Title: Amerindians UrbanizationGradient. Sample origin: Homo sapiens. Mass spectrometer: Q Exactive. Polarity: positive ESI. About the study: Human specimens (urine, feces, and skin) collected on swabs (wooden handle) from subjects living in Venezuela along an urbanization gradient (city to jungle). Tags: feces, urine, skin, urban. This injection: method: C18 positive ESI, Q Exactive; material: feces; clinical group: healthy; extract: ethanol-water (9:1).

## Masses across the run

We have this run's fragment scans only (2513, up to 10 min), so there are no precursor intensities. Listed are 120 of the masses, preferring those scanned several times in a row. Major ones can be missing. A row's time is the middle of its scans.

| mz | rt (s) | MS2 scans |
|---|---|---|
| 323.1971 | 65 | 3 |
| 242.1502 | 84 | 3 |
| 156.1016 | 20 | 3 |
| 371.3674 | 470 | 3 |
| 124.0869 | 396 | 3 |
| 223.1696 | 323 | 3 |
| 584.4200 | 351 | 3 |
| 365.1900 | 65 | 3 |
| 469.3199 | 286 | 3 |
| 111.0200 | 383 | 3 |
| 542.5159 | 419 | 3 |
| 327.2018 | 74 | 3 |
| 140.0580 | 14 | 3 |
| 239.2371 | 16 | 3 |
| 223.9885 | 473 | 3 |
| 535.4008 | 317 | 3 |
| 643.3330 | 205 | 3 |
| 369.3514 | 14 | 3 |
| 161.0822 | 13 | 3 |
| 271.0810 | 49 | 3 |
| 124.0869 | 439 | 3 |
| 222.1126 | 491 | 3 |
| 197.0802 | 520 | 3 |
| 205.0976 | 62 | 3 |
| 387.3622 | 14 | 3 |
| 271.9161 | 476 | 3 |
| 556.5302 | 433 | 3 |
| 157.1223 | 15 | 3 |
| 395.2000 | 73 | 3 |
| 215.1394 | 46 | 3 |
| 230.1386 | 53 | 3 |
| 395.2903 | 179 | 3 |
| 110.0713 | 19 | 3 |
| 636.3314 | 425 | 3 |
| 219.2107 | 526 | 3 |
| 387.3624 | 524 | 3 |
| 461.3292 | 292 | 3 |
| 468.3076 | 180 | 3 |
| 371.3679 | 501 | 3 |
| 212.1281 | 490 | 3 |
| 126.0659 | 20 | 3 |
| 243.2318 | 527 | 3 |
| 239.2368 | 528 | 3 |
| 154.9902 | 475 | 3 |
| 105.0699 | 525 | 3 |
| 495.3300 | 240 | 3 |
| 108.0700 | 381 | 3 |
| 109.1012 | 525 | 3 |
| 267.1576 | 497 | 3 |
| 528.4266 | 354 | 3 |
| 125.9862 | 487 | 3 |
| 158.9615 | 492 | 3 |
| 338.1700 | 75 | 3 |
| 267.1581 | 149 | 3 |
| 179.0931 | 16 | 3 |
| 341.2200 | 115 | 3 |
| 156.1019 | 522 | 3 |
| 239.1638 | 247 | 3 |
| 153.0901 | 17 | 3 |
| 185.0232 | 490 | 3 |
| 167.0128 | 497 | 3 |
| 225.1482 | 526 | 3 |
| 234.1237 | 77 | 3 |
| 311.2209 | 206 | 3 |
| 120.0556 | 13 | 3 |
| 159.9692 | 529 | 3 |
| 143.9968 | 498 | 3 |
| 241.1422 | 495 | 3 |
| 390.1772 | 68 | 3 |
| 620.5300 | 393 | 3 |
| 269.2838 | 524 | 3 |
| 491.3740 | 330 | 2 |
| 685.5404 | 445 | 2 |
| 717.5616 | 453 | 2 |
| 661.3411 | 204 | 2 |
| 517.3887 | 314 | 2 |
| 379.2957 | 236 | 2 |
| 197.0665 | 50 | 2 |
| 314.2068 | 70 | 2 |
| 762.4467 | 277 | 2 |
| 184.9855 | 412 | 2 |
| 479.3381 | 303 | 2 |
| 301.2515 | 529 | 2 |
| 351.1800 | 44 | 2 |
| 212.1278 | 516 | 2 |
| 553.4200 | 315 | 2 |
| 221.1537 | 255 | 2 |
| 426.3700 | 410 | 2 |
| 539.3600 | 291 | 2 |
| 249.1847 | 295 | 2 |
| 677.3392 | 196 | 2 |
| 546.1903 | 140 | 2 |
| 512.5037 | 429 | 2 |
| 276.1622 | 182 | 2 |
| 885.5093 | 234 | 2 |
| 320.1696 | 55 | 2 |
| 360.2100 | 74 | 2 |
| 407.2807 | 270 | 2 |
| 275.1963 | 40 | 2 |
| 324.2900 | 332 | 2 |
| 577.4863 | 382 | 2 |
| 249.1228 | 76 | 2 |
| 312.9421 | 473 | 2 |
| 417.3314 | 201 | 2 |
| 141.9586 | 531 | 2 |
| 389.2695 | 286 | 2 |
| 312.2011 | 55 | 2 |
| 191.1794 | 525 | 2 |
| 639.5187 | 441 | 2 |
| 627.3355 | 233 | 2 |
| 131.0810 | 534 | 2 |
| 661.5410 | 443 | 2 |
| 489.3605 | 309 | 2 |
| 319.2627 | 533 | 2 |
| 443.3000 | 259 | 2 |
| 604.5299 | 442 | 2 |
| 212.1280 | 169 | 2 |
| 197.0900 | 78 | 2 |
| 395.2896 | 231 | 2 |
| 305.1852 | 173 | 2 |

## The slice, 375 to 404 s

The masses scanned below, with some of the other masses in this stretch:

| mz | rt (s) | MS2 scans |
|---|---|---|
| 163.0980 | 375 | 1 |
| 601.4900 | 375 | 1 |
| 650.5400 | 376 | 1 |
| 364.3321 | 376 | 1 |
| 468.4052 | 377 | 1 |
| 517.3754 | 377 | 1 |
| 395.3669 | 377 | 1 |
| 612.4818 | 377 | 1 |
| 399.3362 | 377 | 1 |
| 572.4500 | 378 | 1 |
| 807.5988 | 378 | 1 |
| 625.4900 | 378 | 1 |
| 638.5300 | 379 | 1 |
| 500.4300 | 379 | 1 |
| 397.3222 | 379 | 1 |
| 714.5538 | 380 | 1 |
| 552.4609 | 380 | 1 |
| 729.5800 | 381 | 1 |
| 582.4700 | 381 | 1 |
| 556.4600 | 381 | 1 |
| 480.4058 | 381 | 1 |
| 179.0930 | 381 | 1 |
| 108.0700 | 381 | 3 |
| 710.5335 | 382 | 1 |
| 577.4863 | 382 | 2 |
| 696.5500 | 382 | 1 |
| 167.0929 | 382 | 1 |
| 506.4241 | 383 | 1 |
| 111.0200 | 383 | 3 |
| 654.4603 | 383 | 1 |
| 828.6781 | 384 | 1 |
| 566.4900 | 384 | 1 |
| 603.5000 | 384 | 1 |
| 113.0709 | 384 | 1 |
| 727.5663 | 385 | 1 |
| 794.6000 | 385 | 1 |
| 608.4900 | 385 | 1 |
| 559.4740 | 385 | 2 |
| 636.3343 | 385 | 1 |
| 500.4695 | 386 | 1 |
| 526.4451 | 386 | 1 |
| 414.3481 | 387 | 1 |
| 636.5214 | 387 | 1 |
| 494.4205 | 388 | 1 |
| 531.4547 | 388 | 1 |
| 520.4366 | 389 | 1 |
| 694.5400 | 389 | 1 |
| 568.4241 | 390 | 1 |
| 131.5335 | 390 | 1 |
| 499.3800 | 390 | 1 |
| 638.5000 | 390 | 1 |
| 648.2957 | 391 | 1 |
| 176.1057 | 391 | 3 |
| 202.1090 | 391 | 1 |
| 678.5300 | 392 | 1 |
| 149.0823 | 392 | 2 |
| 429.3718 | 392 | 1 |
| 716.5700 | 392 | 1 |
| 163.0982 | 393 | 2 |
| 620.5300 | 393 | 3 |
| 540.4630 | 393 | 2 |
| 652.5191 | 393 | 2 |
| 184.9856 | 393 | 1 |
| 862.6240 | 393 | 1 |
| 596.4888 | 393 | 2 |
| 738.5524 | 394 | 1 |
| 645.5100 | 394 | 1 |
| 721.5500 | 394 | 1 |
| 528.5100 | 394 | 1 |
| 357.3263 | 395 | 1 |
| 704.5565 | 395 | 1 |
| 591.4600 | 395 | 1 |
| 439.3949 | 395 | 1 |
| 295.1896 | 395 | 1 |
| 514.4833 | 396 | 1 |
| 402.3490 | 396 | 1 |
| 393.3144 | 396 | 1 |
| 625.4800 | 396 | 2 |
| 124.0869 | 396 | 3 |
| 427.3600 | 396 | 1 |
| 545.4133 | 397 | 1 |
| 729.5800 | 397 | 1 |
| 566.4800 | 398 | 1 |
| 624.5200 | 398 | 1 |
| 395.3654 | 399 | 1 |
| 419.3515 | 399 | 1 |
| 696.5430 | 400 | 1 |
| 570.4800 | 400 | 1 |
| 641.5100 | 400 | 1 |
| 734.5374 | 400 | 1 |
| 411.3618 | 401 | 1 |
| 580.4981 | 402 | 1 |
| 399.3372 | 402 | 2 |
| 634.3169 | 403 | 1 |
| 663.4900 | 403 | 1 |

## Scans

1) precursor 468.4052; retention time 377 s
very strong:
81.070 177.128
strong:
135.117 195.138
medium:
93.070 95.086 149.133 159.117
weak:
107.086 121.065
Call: Ion C28H54NO4+, likely [M+NH4]+ of C28H50O4; structure open.
Assigned peaks: 195.138: C12H19O2+ | 177.128: C12H17O+ | 159.117: C12H15+ | 149.133: C11H17+ | 135.117: C10H15+ | 121.065: C8H9O+ | 107.086: C8H11+ | 95.086: C7H11+ | 93.070: C7H9+ | 81.070: C6H9+

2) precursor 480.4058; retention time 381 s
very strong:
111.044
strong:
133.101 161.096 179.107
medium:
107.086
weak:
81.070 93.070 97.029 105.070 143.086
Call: Ion C29H54NO4+, likely [M+NH4]+ of C29H50O4; structure open.
Assigned peaks: 179.107: C11H15O2+ | 161.096: C11H13O+ | 143.086: C11H11+ | 111.044: C6H7O2+ | 107.086: C8H11+ | 105.070: C8H9+ | 97.029: C5H5O2+ | 93.070: C7H9+ | 81.070: C6H9+

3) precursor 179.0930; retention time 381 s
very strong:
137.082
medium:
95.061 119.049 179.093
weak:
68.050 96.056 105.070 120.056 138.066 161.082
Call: Ion formula C8H11N4O+; adduct and structure open.
Assigned peaks: 179.093: precursor | 161.082: C8H9N4+ loss of H2O | 138.066: C6H8N3O+ loss of C2H3N | 137.082: C6H9N4+ loss of C2H2O | 120.056: C6H6N3+ loss of C2H5NO | 96.056: C4H6N3+ loss of C4H5NO | 95.061: C5H7N2+ loss of C3H4N2O | 68.050: C4H6N+ loss of C4H5N3O

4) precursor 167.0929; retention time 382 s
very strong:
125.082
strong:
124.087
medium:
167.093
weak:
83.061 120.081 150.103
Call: Ion C7H11N4O+, likely [M+H]+ of C7H10N4O; structure open. Class: Organonitrogen compounds.
Possible structures for C7H10N4O [M+H]+ (probability): CC(=O)Nc1nc(C)nc(C)n1 (in silico): 6% | CC(=O)Nc1nnc(C)c(C)n1 (in silico): 5% | N-[6-(methylamino)pyrimidin-4-yl]acetamide, CNc1cc(NC(C)=O)ncn1: 4% | other: 85%
Assigned peaks: 167.093: precursor | 125.082: C5H9N4+ loss of C2H2O | 124.087: C6H10N3+ loss of HNCO | 83.061: C4H7N2+ loss of C3H4N2O

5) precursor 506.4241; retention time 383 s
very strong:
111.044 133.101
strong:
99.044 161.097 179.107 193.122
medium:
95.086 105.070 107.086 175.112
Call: Ion formula probably C31H56NO4+.
Assigned peaks: 193.122: C12H17O2+ | 179.107: C11H15O2+ | 175.112: C12H15O+ | 161.097: C11H13O+ | 111.044: C6H7O2+ | 107.086: C8H11+ | 105.070: C8H9+ | 99.044: C5H7O2+ | 95.086: C7H11+

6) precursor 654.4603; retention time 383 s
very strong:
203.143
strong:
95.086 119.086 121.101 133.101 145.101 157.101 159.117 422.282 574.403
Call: Fragments with one fitting formula: 159.117 C12H15+, 157.101 C12H13+, 145.101 C11H13+, 119.086 C9H11+, 95.086 C7H11+. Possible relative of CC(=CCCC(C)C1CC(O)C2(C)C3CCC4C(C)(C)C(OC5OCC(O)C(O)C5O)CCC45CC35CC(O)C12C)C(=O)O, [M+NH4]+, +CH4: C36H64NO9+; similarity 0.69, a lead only.

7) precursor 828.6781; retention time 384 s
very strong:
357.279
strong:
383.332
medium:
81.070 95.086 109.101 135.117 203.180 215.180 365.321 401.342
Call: Fragments with one fitting formula: 135.117 C10H15+, 109.101 C8H13+, 95.086 C7H11+, 81.070 C6H9+.

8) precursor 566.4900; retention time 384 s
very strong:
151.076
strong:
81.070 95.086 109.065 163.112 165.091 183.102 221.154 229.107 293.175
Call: Fragments with one fitting formula: 95.086 C7H11+, 81.070 C6H9+. Tentative formulas, best first: C33H64N3O4+ 0.17.

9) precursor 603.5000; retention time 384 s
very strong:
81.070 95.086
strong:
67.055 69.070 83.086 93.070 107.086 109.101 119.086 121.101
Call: Ion formula probably C38H67O5+.
Assigned peaks: 119.086: C9H11+ | 109.101: C8H13+ | 107.086: C8H11+ | 95.086: C7H11+ | 93.070: C7H9+ | 83.086: C6H11+ | 81.070: C6H9+ | 69.070: C5H9+ | 67.055: C5H7+

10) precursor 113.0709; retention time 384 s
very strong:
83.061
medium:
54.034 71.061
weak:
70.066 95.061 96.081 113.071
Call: Ion formula C5H9N2O+; adduct and structure open.
Possible structures for C5H8N2O [M+H]+ (probability): 2H-pyrimidin-1-ylmethanol, OCN1C=CC=NC1: 24% | N#CCCN1COC1 (in silico): 3% | other: 73%
Assigned peaks: 113.071: precursor | 95.061: C5H7N2+ loss of H2O | 83.061: C4H7N2+ loss of CH2O | 71.061: C3H7N2+ loss of C2H2O | 54.034: C3H4N+ loss of C2H5NO

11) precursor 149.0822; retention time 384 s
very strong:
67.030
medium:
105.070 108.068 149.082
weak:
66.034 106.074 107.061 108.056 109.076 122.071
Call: Ion formula C7H9N4+; adduct and structure open.
Assigned peaks: 149.082: precursor | 122.071: C6H8N3+ loss of HCN | 109.076: C6H9N2+ loss of CN2 | 108.068: C6H8N2+• | 107.061: C6H7N2+ loss of CH2N2 | 67.030: C3H3N2+ loss of C4H6N2

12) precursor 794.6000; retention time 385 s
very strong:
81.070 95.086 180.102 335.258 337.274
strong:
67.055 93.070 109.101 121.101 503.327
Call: Ion C46H85NO7P+, likely [M+H]+ of C46H84NO7P; structure open. This scan alone may not settle the call.
Assigned peaks: 337.274: C21H37O3+ | 335.258: C21H35O3+ | 180.102: C10H14NO2+ | 109.101: C8H13+ | 95.086: C7H11+ | 93.070: C7H9+ | 81.070: C6H9+ | 67.055: C5H7+

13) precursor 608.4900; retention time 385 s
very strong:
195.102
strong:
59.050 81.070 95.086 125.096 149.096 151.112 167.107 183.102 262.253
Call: Tentative formulas, best first: C36H66NO6+ 0.53. The first would be C36H62O6 as [M+NH4]+. Assuming C36H66NO6+: fragment formulas: 262.253 C18H32N+, 195.102 C11H15O3+, 183.102 C10H15O3+, 167.107 C10H15O2+, 151.112 C10H15O+, 149.096 C10H13O+, 125.096 C8H13O+, 95.086 C7H11+, 81.070 C6H9+, 59.050 C3H7O+.

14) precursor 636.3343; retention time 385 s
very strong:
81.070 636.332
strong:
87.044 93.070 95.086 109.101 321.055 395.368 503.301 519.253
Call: Fragments with one fitting formula: 109.101 C8H13+, 95.086 C7H11+, 93.070 C7H9+, 87.044 C4H7O2+, 81.070 C6H9+. Tentative formulas, best first: C26H55NO14P+ 0.21.

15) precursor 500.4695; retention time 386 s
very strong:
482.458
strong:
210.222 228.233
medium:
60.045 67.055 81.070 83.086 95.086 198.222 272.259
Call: Probably Cer 30:0;O3, C30H61NO4, as [M+H]+.
Assigned peaks: 482.458: C30H60NO3+ loss of H2O | 272.259: C16H34NO2+ | 228.233: C14H30NO+ | 210.222: C14H28N+ | 198.222: C13H28N+ | 95.086: C7H11+ | 83.086: C6H11+ | 81.070: C6H9+ | 67.055: C5H7+ | 60.045: C2H6NO+

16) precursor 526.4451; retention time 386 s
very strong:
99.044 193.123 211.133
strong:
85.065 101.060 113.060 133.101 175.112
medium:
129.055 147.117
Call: Tentative formulas, best first: C31H60NO5+ 0.74. Assuming C31H60NO5+: assigned product ions: 211.133 C12H19O3+, 193.123 C12H17O2+, 175.112 C12H15O+, 147.117 C11H15+, 129.055 C6H9O3+, 113.060 C6H9O2+, 101.060 C5H9O2+, 99.044 C5H7O2+, 85.065 C5H9O+.

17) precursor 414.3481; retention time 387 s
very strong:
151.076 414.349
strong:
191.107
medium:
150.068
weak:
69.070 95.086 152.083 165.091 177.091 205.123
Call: Fragments with one fitting formula: 95.086 C7H11+. Tentative formulas, best first: C24H49NO2P+ 0.09.

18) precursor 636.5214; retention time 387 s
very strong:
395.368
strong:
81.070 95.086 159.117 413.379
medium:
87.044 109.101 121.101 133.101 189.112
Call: Ion formula probably C38H70NO6+.
Assigned peaks: 413.379: C29H49O+ | 189.112: C9H17O4+ | 159.117: C12H15+ | 109.101: C8H13+ | 95.086: C7H11+ | 87.044: C4H7O2+ | 81.070: C6H9+

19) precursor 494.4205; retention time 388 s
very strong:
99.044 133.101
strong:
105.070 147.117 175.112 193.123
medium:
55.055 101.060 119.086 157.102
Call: Ion C30H56NO4+, likely [M+NH4]+ of C30H52O4; structure open.
Assigned peaks: 193.123: C12H17O2+ | 175.112: C12H15O+ | 157.102: C12H13+ | 147.117: C11H15+ | 119.086: C9H11+ | 105.070: C8H9+ | 101.060: C5H9O2+ | 99.044: C5H7O2+ | 55.055: C4H7+

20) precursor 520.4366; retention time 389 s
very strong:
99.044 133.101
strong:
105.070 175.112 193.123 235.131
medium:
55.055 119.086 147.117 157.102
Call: Tentative formulas, best first: C32H58NO4+ 0.76. Assuming C32H58NO4+: assigned product ions: 193.123 C12H17O2+, 175.112 C12H15O+, 157.102 C12H13+, 147.117 C11H15+, 119.086 C9H11+, 105.070 C8H9+, 99.044 C5H7O2+, 55.055 C4H7+. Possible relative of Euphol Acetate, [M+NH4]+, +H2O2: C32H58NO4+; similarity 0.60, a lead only.

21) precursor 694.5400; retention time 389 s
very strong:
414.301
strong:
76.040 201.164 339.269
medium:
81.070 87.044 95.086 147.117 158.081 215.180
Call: Fragments with one fitting formula: 147.117 C11H15+, 95.086 C7H11+, 87.044 C4H7O2+, 81.070 C6H9+, 76.040 C2H6NO2+. Tentative formulas, best first: C44H72NO5+ 0.46; C37H77NO8P+ 0.29.

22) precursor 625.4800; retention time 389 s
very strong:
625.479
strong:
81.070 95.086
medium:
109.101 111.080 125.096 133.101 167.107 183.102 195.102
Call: Fragments with one fitting formula: 109.101 C8H13+, 95.086 C7H11+, 81.070 C6H9+. Tentative formulas, best first: C35H65N2O7+ 0.12.

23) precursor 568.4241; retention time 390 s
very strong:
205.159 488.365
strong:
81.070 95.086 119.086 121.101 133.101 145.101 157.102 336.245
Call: Ion formula probably C40H55O2+. What was isolated is the M+1 isotope of that ion.

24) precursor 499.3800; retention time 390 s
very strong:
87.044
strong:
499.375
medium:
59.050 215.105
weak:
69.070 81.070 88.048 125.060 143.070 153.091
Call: Fragments with one fitting formula: 125.060 C7H9O2+, 87.044 C4H7O2+, 59.050 C3H7O+.

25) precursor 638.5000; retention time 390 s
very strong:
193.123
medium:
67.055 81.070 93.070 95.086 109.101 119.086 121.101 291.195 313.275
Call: Ion formula probably C37H68NO7+. Another ion of the same compound would help confirm this.
Assigned peaks: 313.275: C19H37O3+ | 291.195: C18H27O3+ | 193.123: C12H17O2+ | 119.086: C9H11+ | 109.101: C8H13+ | 95.086: C7H11+ | 93.070: C7H9+ | 81.070: C6H9+ | 67.055: C5H7+

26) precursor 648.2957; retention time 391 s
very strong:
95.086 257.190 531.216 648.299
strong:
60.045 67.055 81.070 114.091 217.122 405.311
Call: Fragments with one fitting formula: 95.086 C7H11+, 81.070 C6H9+, 67.055 C5H7+, 60.045 C2H6NO+.

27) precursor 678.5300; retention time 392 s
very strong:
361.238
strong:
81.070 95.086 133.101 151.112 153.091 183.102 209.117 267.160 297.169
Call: Ion C40H72NO7+, likely [M+NH4]+ of C40H68O7; structure open.
Assigned peaks: 361.238: C22H33O4+ | 297.169: C16H25O5+ | 267.160: C15H23O4+ | 209.117: C12H17O3+ | 183.102: C10H15O3+ | 153.091: C9H13O2+ | 151.112: C10H15O+ | 95.086: C7H11+ | 81.070: C6H9+

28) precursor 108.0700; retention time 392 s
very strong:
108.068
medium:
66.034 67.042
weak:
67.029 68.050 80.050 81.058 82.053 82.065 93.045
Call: Fragments with one fitting formula: 93.045 C5H5N2+, 80.050 C5H6N+, 68.050 C4H6N+, 67.029 C3H3N2+, 66.034 C4H4N+.

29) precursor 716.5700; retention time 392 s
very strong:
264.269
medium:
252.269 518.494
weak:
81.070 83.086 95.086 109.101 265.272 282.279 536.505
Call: Probably HexCer 34:1;O3, C40H77NO9, as [M+H]+.
Assigned peaks: 536.505: C34H66NO3+ loss of C6H12O6 | 518.494: C34H64NO2+ loss of C6H14O7 | 282.279: C18H36NO+ | 264.269: C18H34N+ | 252.269: C17H34N+ | 95.086: C7H11+ | 81.070: C6H9+

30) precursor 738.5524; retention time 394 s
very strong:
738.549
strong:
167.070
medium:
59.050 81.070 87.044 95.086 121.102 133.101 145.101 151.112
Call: Comes out with scan 29, and the two masses fit one molecule, C40H77NO9, as [M+H]+ there and [M+Na]+ here. A weak lead: HexCer 34:1;O3, C40H77NO9, [M+Na]+. Another ion of the same compound would help confirm this.
Assigned peaks: 738.549: precursor | 167.070: C9H11O3+ | 151.112: C10H15O+ | 145.101: C11H13+ | 95.086: C7H11+ | 87.044: C4H7O2+ | 81.070: C6H9+ | 59.050: C3H7O+

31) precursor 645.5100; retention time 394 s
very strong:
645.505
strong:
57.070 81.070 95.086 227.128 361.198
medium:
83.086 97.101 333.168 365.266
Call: Ion formula probably C40H69O6+.
Assigned peaks: 645.505: precursor | 333.168: C19H25O5+ | 227.128: C12H19O4+ | 97.101: C7H13+ | 95.086: C7H11+ | 83.086: C6H11+ | 81.070: C6H9+ | 57.070: C4H9+

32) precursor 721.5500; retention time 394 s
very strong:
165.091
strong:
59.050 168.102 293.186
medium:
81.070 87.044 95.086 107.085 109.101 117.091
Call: Fragments with one fitting formula: 109.101 C8H13+, 107.085 C8H11+, 95.086 C7H11+, 87.044 C4H7O2+, 81.070 C6H9+, 59.050 C3H7O+. Tentative formulas, best first: C38H78N2O8P+ 0.10.

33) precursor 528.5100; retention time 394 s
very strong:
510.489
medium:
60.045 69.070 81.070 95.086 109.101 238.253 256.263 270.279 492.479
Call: Fragments with one fitting formula: 109.101 C8H13+, 95.086 C7H11+, 81.070 C6H9+, 69.070 C5H9+, 60.045 C2H6NO+.

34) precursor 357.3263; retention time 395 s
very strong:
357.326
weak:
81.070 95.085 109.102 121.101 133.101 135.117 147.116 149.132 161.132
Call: Likely Conessine, CC1C2CCC3C4CC=C5CC(N(C)C)CCC5(C)C4CCC32CN1C (C24H40N2, [M+H]+).
Possible structures for C24H40N2 [M+H]+ (probability): Conessine, CC1C2CCC3C4CC=C5CC(N(C)C)CCC5(C)C4CCC32CN1C: 73% | CN1CC2CCC3C4(C)CC=C5CC(N(C)C)CCC5(C)C4CCC23C1: 7% | CC1NCC23CCC4C5(C)CCC(N(C)C)CC5=CCC4(C)C2CCC13: 3% | other: 17%
Assigned peaks: 357.326: precursor | 161.132: C12H17+ loss of C12H24N2 | 149.132: C11H17+ | 147.116: C11H15+ | 135.117: C10H15+ | 109.102: C8H13+ | 95.085: C7H11+ | 81.070: C6H9+

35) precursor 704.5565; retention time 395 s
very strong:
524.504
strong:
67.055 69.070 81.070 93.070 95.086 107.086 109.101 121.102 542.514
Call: Probably PC O-31:1, C39H78NO7P, as [M+H]+. This scan alone may not settle the call.
Assigned peaks: 542.514: C33H68NO4+ loss of C6H11O3P | 524.504: C33H66NO3+ loss of C6H13O4P | 109.101: C8H13+ | 107.086: C8H11+ | 95.086: C7H11+ | 93.070: C7H9+ | 81.070: C6H9+ | 69.070: C5H9+ | 67.055: C5H7+

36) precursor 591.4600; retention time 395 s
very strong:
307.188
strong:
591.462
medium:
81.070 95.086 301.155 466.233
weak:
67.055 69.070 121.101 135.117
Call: Fragments with one fitting formula: 135.117 C10H15+, 95.086 C7H11+, 81.070 C6H9+, 69.070 C5H9+, 67.055 C5H7+.

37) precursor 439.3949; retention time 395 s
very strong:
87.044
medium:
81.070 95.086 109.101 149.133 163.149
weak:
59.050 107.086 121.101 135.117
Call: Fragments with one fitting formula: 163.149 C12H19+, 149.133 C11H17+, 135.117 C10H15+, 109.101 C8H13+, 107.086 C8H11+, 95.086 C7H11+, 87.044 C4H7O2+, 81.070 C6H9+, 59.050 C3H7O+.

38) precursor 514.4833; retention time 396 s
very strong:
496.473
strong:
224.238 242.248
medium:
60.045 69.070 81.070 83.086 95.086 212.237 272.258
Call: A weak lead: Cer 31:0;O3, C31H63NO4, [M+H]+.
Assigned peaks: 496.473: C31H62NO3+ loss of H2O | 272.258: C16H34NO2+ | 242.248: C15H32NO+ | 224.238: C15H30N+ | 212.237: C14H30N+ | 95.086: C7H11+ | 83.086: C6H11+ | 81.070: C6H9+ | 69.070: C5H9+ | 60.045: C2H6NO+

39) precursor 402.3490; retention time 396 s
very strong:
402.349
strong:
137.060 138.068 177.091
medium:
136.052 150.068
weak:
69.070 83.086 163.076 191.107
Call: Fragments with one fitting formula: 83.086 C6H11+, 69.070 C5H9+. Tentative formulas, best first: C23H49NO2P+ 0.10.

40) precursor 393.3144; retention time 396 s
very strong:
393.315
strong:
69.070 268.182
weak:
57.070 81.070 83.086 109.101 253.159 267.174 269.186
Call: [M+H]+ of C28H40O; best candidate, uncertain: Ergosta-4,6,8(14),22-tetraen-3-one, CC(C)C(C)C=CC(C)C1CCC2=C3C=CC4=CC(=O)CCC4(C)C3CCC21C.
Possible structures for C28H40O [M+H]+ (probability): Ergosta-4,6,8(14),22-tetraen-3-one, CC(C)C(C)C=CC(C)C1CCC2=C3C=CC4=CC(=O)CCC4(C)C3CCC21C: 68% | other: 32%
Assigned peaks: 393.315: precursor | 268.182: C19H24O+• | 267.174: C19H23O+ loss of C9H18 | 253.159: C18H21O+ loss of C10H20 | 109.101: C8H13+ | 83.086: C6H11+ | 81.070: C6H9+ | 69.070: C5H9+ | 57.070: C4H9+

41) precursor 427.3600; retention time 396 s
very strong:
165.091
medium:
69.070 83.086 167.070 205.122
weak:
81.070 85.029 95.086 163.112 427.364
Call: [M+H]+ of C29H46O2; a weak lead is CC(C)=CCCC(C)=CCCC(C)CCCC1(C)CCc2c(C)c(O)c(C)c(C)c2O1 or something close to it. Class: Prenol lipids.
Possible structures for C29H46O2 [M+H]+ (probability): CC(C)=CCCC(C)=CCCC(C)CCCC1(C)CCc2c(C)c(O)c(C)c(C)c2O1: 30% | other: 70%
Assigned peaks: 205.122: C13H17O2+ | 165.091: C10H13O2+ | 163.112: C11H15O+ | 95.086: C7H11+ | 85.029: C4H5O2+ | 83.086: C6H11+ | 81.070: C6H9+ | 69.070: C5H9+

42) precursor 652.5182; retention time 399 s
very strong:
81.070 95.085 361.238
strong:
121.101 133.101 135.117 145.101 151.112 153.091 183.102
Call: Ion C38H70NO7+, likely [M+NH4]+ of C38H66O7; structure open.
Assigned peaks: 183.102: C10H15O3+ | 153.091: C9H13O2+ | 151.112: C10H15O+ | 145.101: C11H13+ | 135.117: C10H15+ | 95.085: C7H11+ | 81.070: C6H9+

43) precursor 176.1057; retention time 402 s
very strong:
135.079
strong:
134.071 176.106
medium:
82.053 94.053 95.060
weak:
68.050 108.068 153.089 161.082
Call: Fragments with one fitting formula: 68.050 C4H6N+.

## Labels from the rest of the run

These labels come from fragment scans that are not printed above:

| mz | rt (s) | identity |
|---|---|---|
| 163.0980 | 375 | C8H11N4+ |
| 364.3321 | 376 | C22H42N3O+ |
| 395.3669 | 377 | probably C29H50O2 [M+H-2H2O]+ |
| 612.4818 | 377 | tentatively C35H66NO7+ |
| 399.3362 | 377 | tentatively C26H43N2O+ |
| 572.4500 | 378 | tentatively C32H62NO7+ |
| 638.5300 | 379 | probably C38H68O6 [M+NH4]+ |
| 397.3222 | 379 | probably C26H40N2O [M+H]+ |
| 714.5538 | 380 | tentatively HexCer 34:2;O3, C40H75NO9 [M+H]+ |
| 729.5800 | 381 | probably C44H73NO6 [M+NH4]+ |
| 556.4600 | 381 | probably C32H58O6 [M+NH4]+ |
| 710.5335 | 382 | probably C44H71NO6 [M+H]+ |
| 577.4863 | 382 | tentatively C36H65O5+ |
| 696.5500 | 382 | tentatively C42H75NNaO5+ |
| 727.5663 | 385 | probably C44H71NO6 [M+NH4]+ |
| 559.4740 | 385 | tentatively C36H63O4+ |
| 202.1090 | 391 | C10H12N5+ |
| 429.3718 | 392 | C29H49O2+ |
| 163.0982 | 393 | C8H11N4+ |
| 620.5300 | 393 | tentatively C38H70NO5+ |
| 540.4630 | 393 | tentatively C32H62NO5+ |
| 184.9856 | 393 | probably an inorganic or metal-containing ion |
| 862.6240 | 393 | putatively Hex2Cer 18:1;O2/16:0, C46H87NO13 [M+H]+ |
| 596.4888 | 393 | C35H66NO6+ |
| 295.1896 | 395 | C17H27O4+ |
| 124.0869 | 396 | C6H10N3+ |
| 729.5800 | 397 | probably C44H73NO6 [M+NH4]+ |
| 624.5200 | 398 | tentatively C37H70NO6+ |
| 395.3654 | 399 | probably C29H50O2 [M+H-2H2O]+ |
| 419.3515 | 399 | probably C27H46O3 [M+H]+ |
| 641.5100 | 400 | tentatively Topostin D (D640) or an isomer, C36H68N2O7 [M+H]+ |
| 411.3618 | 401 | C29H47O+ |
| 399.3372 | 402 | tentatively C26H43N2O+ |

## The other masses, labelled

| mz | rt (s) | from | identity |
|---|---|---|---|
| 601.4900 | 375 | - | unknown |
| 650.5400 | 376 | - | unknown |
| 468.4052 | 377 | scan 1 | probably C28H50O4 [M+NH4]+ |
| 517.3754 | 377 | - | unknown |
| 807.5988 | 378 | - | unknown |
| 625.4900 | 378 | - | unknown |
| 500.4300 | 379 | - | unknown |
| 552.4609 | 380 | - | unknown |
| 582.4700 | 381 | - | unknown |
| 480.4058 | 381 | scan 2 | probably C29H50O4 [M+NH4]+ |
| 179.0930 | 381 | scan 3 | C8H11N4O+ |
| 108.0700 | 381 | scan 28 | unknown |
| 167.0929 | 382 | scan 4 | probably C7H10N4O [M+H]+ |
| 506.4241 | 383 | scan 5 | tentatively C31H56NO4+ |
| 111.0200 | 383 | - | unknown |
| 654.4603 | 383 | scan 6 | unknown |
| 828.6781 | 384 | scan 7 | unknown |
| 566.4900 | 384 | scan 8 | unknown |
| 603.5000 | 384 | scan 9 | tentatively C38H67O5+ |
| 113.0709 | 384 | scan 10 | C5H9N2O+ |
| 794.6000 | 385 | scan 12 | probably C46H84NO7P [M+H]+ |
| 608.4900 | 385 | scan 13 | unknown |
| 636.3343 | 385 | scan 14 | unknown |
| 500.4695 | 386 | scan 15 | likely Cer 30:0;O3, C30H61NO4 [M+H]+ |
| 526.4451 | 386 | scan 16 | unknown |
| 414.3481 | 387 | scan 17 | unknown |
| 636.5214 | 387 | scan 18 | tentatively C38H70NO6+ |
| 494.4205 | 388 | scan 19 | probably C30H52O4 [M+NH4]+ |
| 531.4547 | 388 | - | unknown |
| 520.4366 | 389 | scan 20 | unknown |
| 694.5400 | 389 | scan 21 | unknown |
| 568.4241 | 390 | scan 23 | perhaps an isotope peak of C40H55O2+ |
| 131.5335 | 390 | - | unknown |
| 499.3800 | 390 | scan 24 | unknown |
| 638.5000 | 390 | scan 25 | tentatively C37H68NO7+ |
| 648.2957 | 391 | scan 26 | unknown |
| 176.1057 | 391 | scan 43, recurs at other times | unknown (perhaps background, or a peak's tail) |
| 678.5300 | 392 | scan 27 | probably C40H68O7 [M+NH4]+ |
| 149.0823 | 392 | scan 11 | C7H9N4+ |
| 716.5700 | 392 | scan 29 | likely HexCer 34:1;O3, C40H77NO9 [M+H]+ |
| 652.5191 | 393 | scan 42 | probably C38H66O7 [M+NH4]+ |
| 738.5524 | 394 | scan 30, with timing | probably [M+Na]+ of the molecule that gives 716.5700 (likely HexCer 34:1;O3) |
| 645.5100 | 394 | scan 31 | tentatively C40H69O6+ |
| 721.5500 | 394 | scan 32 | unknown |
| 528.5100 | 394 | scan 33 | unknown |
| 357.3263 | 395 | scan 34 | likely Conessine, C24H40N2 [M+H]+ |
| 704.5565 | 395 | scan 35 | likely PC O-31:1, C39H78NO7P [M+H]+ |
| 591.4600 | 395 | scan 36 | unknown |
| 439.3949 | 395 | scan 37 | unknown |
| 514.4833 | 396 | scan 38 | tentatively Cer 31:0;O3, C31H63NO4 [M+H]+ |
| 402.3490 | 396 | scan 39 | unknown |
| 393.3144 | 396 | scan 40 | tentatively Ergosta-4,6,8(14),22-tetraen-3-one, C28H40O [M+H]+ |
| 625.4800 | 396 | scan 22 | unknown |
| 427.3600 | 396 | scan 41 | tentatively CC(C)=CCCC(C)=CCCC(C)CCCC1(C)CCc2c(C)c(O)c(C)c(C)c2O1 or an isomer, C29H46O2 [M+H]+ |
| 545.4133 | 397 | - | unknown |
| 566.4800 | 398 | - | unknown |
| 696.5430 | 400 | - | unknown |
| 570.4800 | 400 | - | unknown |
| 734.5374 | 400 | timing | probably [M+Na]+ of the molecule that gives 729.5800 (C44H73NO6) |
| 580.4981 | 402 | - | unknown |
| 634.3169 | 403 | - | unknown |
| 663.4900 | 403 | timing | probably [M+Na]+ of the molecule that gives 641.5100 (tentatively Topostin D (D640) or an isomer) |

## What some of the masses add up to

- At 392 s, 2 masses probably come from one molecule, likely HexCer 34:1;O3 (C40H77NO9): 716.5700 [M+H]+ and 738.5524 [M+Na]+.
- At 397 s, 2 masses probably come from one molecule, C44H73NO6: 729.5800 [M+NH4]+ and 734.5374 [M+Na]+.
- At 400 s, 2 masses probably come from one molecule, tentatively Topostin D (D640) or an isomer (C36H68N2O7): 641.5100 [M+H]+ and 663.4900 [M+Na]+.